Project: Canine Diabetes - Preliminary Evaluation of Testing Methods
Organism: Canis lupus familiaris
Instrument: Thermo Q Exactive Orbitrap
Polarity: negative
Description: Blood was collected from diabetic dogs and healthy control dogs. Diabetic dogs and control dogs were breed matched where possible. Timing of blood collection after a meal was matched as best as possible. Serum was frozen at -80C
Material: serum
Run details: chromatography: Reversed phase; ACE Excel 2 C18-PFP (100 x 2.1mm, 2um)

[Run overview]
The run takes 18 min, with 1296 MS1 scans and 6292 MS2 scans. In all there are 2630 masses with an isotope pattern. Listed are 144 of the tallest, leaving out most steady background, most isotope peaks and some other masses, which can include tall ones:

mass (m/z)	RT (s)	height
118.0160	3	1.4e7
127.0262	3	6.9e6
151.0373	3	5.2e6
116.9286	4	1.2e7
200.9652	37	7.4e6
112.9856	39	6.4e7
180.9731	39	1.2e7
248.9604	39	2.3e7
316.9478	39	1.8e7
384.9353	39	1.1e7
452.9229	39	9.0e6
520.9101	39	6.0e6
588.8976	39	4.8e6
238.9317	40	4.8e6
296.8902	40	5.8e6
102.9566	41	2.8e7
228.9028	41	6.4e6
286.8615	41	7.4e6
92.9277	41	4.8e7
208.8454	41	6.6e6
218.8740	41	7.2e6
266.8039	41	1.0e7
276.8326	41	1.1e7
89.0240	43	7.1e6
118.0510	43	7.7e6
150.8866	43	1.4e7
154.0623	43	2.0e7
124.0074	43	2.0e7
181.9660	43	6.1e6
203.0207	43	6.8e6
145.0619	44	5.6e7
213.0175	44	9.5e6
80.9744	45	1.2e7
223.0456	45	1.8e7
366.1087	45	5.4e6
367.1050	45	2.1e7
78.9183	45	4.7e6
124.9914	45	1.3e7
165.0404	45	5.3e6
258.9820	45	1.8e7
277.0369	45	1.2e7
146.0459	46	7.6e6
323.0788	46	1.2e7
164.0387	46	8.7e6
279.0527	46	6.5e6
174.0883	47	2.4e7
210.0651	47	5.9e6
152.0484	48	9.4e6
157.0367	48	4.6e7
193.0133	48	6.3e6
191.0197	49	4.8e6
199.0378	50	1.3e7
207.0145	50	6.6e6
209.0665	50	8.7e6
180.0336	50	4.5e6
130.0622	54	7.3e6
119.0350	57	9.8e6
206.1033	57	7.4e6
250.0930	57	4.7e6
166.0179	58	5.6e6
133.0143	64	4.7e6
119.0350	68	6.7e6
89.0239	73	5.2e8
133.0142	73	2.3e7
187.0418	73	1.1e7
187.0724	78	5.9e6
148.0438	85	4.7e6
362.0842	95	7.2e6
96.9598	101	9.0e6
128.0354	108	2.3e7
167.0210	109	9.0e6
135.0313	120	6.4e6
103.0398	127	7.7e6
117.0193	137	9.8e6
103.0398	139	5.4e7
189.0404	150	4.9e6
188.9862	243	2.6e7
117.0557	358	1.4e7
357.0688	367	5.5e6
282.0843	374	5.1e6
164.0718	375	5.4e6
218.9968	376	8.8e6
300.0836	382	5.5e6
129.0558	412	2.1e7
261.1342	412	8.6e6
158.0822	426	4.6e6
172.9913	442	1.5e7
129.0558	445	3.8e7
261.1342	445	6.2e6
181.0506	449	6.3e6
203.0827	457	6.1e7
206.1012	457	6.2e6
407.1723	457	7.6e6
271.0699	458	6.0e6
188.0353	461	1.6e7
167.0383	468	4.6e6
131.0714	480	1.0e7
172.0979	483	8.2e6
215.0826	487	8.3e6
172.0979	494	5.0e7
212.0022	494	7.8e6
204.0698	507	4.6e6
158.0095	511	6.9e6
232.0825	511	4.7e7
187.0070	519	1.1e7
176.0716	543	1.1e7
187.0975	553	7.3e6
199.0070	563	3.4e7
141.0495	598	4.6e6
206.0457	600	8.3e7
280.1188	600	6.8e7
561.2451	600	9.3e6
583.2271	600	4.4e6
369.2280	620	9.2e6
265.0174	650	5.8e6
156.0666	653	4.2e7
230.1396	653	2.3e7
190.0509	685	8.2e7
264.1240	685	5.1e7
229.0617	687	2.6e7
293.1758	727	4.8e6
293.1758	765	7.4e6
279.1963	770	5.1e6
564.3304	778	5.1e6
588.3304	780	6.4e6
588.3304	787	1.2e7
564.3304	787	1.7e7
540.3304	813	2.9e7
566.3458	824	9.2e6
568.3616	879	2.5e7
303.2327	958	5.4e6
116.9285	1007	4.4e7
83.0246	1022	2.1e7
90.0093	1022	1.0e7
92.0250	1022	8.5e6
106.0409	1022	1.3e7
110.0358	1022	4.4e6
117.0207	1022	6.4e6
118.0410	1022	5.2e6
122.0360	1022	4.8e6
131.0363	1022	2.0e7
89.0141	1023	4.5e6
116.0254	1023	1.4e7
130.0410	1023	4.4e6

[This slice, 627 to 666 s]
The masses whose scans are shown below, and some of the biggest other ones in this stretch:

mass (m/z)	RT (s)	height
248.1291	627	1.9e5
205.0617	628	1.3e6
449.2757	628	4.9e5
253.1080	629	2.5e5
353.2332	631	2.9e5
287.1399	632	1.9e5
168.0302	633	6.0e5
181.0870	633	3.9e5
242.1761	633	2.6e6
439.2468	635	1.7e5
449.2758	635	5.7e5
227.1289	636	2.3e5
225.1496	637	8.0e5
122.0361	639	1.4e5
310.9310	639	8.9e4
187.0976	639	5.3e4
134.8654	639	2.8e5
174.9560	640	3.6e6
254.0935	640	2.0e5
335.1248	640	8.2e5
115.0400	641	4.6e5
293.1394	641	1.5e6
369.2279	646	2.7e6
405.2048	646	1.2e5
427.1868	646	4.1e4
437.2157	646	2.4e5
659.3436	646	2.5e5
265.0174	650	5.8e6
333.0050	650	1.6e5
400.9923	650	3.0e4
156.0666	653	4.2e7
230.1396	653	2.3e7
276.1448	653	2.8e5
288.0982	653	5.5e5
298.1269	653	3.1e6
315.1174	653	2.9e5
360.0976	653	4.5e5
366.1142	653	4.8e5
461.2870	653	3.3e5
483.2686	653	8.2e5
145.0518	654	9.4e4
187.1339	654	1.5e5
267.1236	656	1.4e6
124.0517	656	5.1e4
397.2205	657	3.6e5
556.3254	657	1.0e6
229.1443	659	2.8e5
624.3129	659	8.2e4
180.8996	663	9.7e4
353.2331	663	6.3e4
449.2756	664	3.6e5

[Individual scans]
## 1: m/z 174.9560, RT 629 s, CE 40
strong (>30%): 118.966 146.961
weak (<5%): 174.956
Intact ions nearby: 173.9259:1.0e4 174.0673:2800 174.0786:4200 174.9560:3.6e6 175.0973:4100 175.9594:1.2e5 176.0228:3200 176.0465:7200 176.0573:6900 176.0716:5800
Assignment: Likely calcium adduct ion: CaC3H3O6-. Estimated probability 0.89.

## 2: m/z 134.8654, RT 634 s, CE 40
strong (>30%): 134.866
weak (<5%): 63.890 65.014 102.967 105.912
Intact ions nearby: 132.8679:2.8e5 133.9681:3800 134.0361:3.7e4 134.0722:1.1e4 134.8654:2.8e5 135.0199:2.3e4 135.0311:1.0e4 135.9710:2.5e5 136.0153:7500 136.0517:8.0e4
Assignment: Likely inorganic or metal-containing ion. Estimated probability 0.65.

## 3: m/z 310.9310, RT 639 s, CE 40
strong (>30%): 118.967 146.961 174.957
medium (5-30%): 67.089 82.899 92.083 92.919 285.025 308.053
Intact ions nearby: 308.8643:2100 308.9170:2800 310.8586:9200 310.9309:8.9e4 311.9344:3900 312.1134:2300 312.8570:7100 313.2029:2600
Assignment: Likely inorganic or metal-containing ion. This scan alone may not settle the call. Estimated probability 0.78.

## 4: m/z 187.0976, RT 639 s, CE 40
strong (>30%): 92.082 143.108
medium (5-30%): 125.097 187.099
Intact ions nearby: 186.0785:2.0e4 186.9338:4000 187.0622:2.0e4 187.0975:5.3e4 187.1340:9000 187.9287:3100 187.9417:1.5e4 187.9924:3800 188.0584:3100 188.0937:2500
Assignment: The ion is C9H15O4-. Estimated probability 1.00. Class: Fatty Acyls.
Annotated peaks: 125.097 = C8H13O- (CH2O3 lost); 143.108 = C8H15O2- (CO2 lost); 187.099 = C9H15O4- (precursor)

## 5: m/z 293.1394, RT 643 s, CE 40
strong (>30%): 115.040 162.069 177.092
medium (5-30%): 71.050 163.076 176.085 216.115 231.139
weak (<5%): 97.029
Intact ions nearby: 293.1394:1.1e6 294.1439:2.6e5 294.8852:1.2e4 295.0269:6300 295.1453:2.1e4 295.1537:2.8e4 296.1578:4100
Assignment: The ion is C16H21O5-. Estimated probability 1.00.
Annotated peaks: 71.050 = C4H7O-; 97.029 = C5H5O2- (C11H16O3 lost); 115.040 = C5H7O3- (C11H14O2 lost); 162.069 = C10H10O2-•; 163.076 = C10H11O2- (C6H10O3 lost); 177.092 = C11H13O2- (C5H8O3 lost); 216.115 = C14H16O2-•; 231.139 = C15H19O2- (CH2O3 lost)

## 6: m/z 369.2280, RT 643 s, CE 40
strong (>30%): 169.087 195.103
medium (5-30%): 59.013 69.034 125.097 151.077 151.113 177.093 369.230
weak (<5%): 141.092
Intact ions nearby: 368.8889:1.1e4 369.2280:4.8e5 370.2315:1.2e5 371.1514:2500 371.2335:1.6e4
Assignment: Neutral formula C20H34O6 ([M-H]-); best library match TXB2, SMILES CCCCCC(O)C=CC1OC(O)CC(O)C1CC=CCCCC(=O)O. Class: Lipids and lipid-like molecules / Fatty Acyls.
Annotated peaks: 59.013 = C2H3O2- acetate or sugar cross-ring ion; 69.034 = C4H5O-; 125.097 = C8H13O- from *C=CC(O)CCCCC; 141.092 = C8H13O2-; 151.077 = C9H11O2-; 151.113 = C10H15O-; 169.087 = C9H13O3-; 177.093 = C11H13O2- (C9H20O4 lost); 195.103 = C11H15O3- (C9H18O3 lost); 369.230 = C20H33O6- (precursor)

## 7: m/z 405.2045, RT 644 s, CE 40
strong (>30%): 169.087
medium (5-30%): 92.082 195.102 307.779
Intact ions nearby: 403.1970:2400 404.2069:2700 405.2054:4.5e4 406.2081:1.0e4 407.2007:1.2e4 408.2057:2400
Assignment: Comes out with scan 6, and together they fit one molecule, C20H34O6, as [M-H]- there and [M+Cl]- here. Best structure, with high confidence: TXB2, CCCCCC(O)C=CC1OC(O)CC(O)C1CC=CCCCC(=O)O (C20H34O6, [M+Cl]-). Estimated probability 0.96.
Possible structures for C20H34O6 [M+Cl]- (probability): TXB2, CCCCCC(O)C=CC1OC(O)CC(O)C1CC=CCCCC(=O)O: 0.96; not listed: 0.04
Annotated peaks: 169.087 = C9H13O3-; 195.102 = C11H15O3-

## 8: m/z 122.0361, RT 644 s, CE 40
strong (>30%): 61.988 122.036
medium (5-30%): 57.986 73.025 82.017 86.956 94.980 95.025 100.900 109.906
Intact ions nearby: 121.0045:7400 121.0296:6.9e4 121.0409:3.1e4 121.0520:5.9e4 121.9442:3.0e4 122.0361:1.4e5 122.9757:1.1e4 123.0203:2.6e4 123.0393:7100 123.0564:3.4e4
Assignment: Losses from the precursor: HCN to 95.025.

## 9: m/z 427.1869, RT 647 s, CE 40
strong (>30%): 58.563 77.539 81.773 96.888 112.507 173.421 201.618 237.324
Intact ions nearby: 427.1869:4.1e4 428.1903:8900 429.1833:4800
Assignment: Best ion formula, uncertain: C20H33ClNaO6-. This ion alone may not settle the call. Much of the strong signal is not assigned to this ion.

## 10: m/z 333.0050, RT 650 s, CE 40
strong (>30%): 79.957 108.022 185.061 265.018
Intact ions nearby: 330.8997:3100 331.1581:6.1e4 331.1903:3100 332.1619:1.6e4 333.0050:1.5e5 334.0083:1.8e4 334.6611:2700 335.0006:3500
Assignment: C13H10NaO7S-; most likely C12H10O5S as [M-H+HCOONa]-. No structure assigned. This ion alone may not settle the call. Estimated probability 0.76.
Annotated peaks: 108.022 = C6H4O2-•; 185.061 = C12H9O2- (CHNaO5S lost); 265.018 = C12H9O5S- (CHNaO2 lost)

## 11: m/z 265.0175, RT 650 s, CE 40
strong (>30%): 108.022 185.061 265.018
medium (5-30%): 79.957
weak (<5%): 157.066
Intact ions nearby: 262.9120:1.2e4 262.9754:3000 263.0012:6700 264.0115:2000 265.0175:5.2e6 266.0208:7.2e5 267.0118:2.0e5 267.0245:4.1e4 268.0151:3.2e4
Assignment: Comes out with scan 10, and the two masses fit one molecule, C12H10O5S, as [M-H+HCOONa]- there and [M-H]- here. The ion is then C12H9O5S-.
Annotated peaks: 108.022 = C6H4O2-•; 157.066 = C11H9O- (CO4S lost); 185.061 = C12H9O2- (SO3 lost); 265.018 = C12H9O5S- (precursor)

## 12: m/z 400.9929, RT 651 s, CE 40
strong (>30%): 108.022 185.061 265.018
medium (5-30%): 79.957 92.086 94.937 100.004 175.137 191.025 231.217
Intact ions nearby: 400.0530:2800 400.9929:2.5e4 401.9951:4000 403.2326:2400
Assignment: Ranked ion formulas (unconfirmed): C13H9N2O11S- 0.38.

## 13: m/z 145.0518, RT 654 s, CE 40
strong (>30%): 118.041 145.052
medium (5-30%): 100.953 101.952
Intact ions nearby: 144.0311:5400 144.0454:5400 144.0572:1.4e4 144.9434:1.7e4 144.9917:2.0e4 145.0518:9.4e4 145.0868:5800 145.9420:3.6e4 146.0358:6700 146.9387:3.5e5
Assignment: C7H5N4-; most likely C7H6N4 as [M-H]-. No structure assigned. Estimated probability 0.92.
Annotated peaks: 118.041 = C6H4N3- (HCN lost); 145.052 = C7H5N4- (precursor)

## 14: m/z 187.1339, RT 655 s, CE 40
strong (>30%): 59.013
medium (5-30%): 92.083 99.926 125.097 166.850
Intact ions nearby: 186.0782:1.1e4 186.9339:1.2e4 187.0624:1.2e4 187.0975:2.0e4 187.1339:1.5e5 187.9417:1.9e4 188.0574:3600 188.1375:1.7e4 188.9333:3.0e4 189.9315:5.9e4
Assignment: The ion is C10H19O3-. Estimated probability 1.00.
Annotated peaks: 59.013 = C2H3O2- (C8H16O lost); 125.097 = C8H13O- (C2H6O2 lost)

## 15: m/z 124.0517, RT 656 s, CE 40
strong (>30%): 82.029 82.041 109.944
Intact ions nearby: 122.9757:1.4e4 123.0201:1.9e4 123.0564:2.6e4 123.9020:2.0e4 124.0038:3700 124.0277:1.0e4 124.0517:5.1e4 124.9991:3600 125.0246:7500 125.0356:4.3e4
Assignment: C5H6N3O-; most likely C5H7N3O as [M-H]-. No structure assigned. Estimated probability 0.91.
Annotated peaks: 82.029 = C4H4NO- (CH2N2 lost); 82.041 = C3H4N3- (C2H2O lost)

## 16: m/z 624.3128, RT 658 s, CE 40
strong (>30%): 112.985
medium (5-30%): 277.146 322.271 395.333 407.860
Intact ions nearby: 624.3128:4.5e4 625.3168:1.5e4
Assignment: Best ion formula, uncertain: C26H52NNaO12P-. This ion alone may not settle the call. Estimated probability 0.54.
Annotated peaks: 112.985 = C2H2NaO4-; 277.146 = C19H19NO-•

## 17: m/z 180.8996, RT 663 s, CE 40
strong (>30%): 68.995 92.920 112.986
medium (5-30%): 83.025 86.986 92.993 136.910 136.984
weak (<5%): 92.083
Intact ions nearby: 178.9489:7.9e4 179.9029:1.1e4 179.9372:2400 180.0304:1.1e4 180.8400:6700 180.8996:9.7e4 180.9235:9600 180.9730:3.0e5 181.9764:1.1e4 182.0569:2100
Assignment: Likely inorganic or metal-containing ion. Estimated probability 0.80. The spectrum may be mixed.

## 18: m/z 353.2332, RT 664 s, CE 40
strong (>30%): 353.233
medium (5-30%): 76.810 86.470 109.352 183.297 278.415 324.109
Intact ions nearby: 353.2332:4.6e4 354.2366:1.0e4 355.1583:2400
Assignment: The ion is C20H33O5-. This scan alone may not settle the call. Much of the strong signal is not assigned to this ion.

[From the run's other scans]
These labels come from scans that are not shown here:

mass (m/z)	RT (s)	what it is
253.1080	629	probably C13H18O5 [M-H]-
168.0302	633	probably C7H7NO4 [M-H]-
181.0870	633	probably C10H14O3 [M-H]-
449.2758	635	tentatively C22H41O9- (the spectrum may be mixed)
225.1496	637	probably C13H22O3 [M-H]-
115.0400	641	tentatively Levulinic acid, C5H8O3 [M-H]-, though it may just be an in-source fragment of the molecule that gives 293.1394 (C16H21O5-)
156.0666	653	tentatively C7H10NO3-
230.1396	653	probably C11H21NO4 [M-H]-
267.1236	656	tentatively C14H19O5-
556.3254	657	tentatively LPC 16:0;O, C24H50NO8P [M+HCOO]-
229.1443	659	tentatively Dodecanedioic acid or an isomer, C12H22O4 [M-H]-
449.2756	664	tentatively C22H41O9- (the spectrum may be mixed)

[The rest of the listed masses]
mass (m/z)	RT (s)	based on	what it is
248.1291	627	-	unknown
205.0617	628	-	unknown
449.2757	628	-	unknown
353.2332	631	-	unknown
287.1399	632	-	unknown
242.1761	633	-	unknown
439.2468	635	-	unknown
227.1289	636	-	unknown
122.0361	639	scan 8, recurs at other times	unknown (perhaps background, or a peak's tail)
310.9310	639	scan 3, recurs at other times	probably an inorganic or metal-containing ion (perhaps background, or a peak's tail)
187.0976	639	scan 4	C9H15O4-
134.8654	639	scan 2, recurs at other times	probably an inorganic or metal-containing ion (perhaps background, or a peak's tail)
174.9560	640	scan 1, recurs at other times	probably a calcium adduct ion (perhaps background, or a peak's tail)
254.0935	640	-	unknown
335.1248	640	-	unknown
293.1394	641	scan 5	C16H21O5-
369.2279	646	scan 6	putatively TXB2, C20H34O6 [M-H]-
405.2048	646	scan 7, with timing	probably [M+Cl]- of the molecule that gives 369.2279 (putatively TXB2)
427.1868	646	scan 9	tentatively C20H33ClNaO6- (the spectrum may be mixed)
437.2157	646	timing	probably [M-H+HCOONa]- of the molecule that gives 369.2279 (putatively TXB2)
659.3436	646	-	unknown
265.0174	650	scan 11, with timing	probably [M-H]- of the molecule that gives 333.0050 (C12H10O5S)
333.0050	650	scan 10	probably C12H10O5S [M-H+HCOONa]-
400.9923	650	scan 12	unknown
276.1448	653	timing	probably [M+HCOO]- of the molecule that gives 230.1396 (C11H21NO4)
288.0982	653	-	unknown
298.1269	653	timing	probably [M-H+HCOONa]- of the molecule that gives 230.1396 (C11H21NO4)
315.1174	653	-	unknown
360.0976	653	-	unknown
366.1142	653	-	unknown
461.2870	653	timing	probably [2M-H]- of the molecule that gives 230.1396 (C11H21NO4)
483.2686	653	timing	probably [2M+Na-2H]- of the molecule that gives 230.1396 (C11H21NO4)
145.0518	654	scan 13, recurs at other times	probably C7H6N4 [M-H]- (perhaps background, or a peak's tail)
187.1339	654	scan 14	C10H19O3-
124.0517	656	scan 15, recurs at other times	probably C5H7N3O [M-H]- (perhaps background, or a peak's tail)
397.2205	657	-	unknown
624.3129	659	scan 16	tentatively C26H52NNaO12P-
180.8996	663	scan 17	probably an inorganic or metal-containing ion
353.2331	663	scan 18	probably C20H33O5- (the spectrum may be mixed)

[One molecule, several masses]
- At 646 s, 3 masses probably come from one molecule, putatively TXB2 (C20H34O6): 369.2279 [M-H]-, 405.2048 [M+Cl]- and 437.2157 [M-H+HCOONa]-.
- At 650 s, 2 masses probably come from one molecule, C12H10O5S: 333.0050 [M-H+HCOONa]- and 265.0174 [M-H]-.
- At 653 s, 5 masses probably come from one molecule, C11H21NO4: 230.1396 [M-H]-, 276.1448 [M+HCOO]-, 298.1269 [M-H+HCOONa]-, 461.2870 [2M-H]- and 483.2686 [2M+Na-2H]-.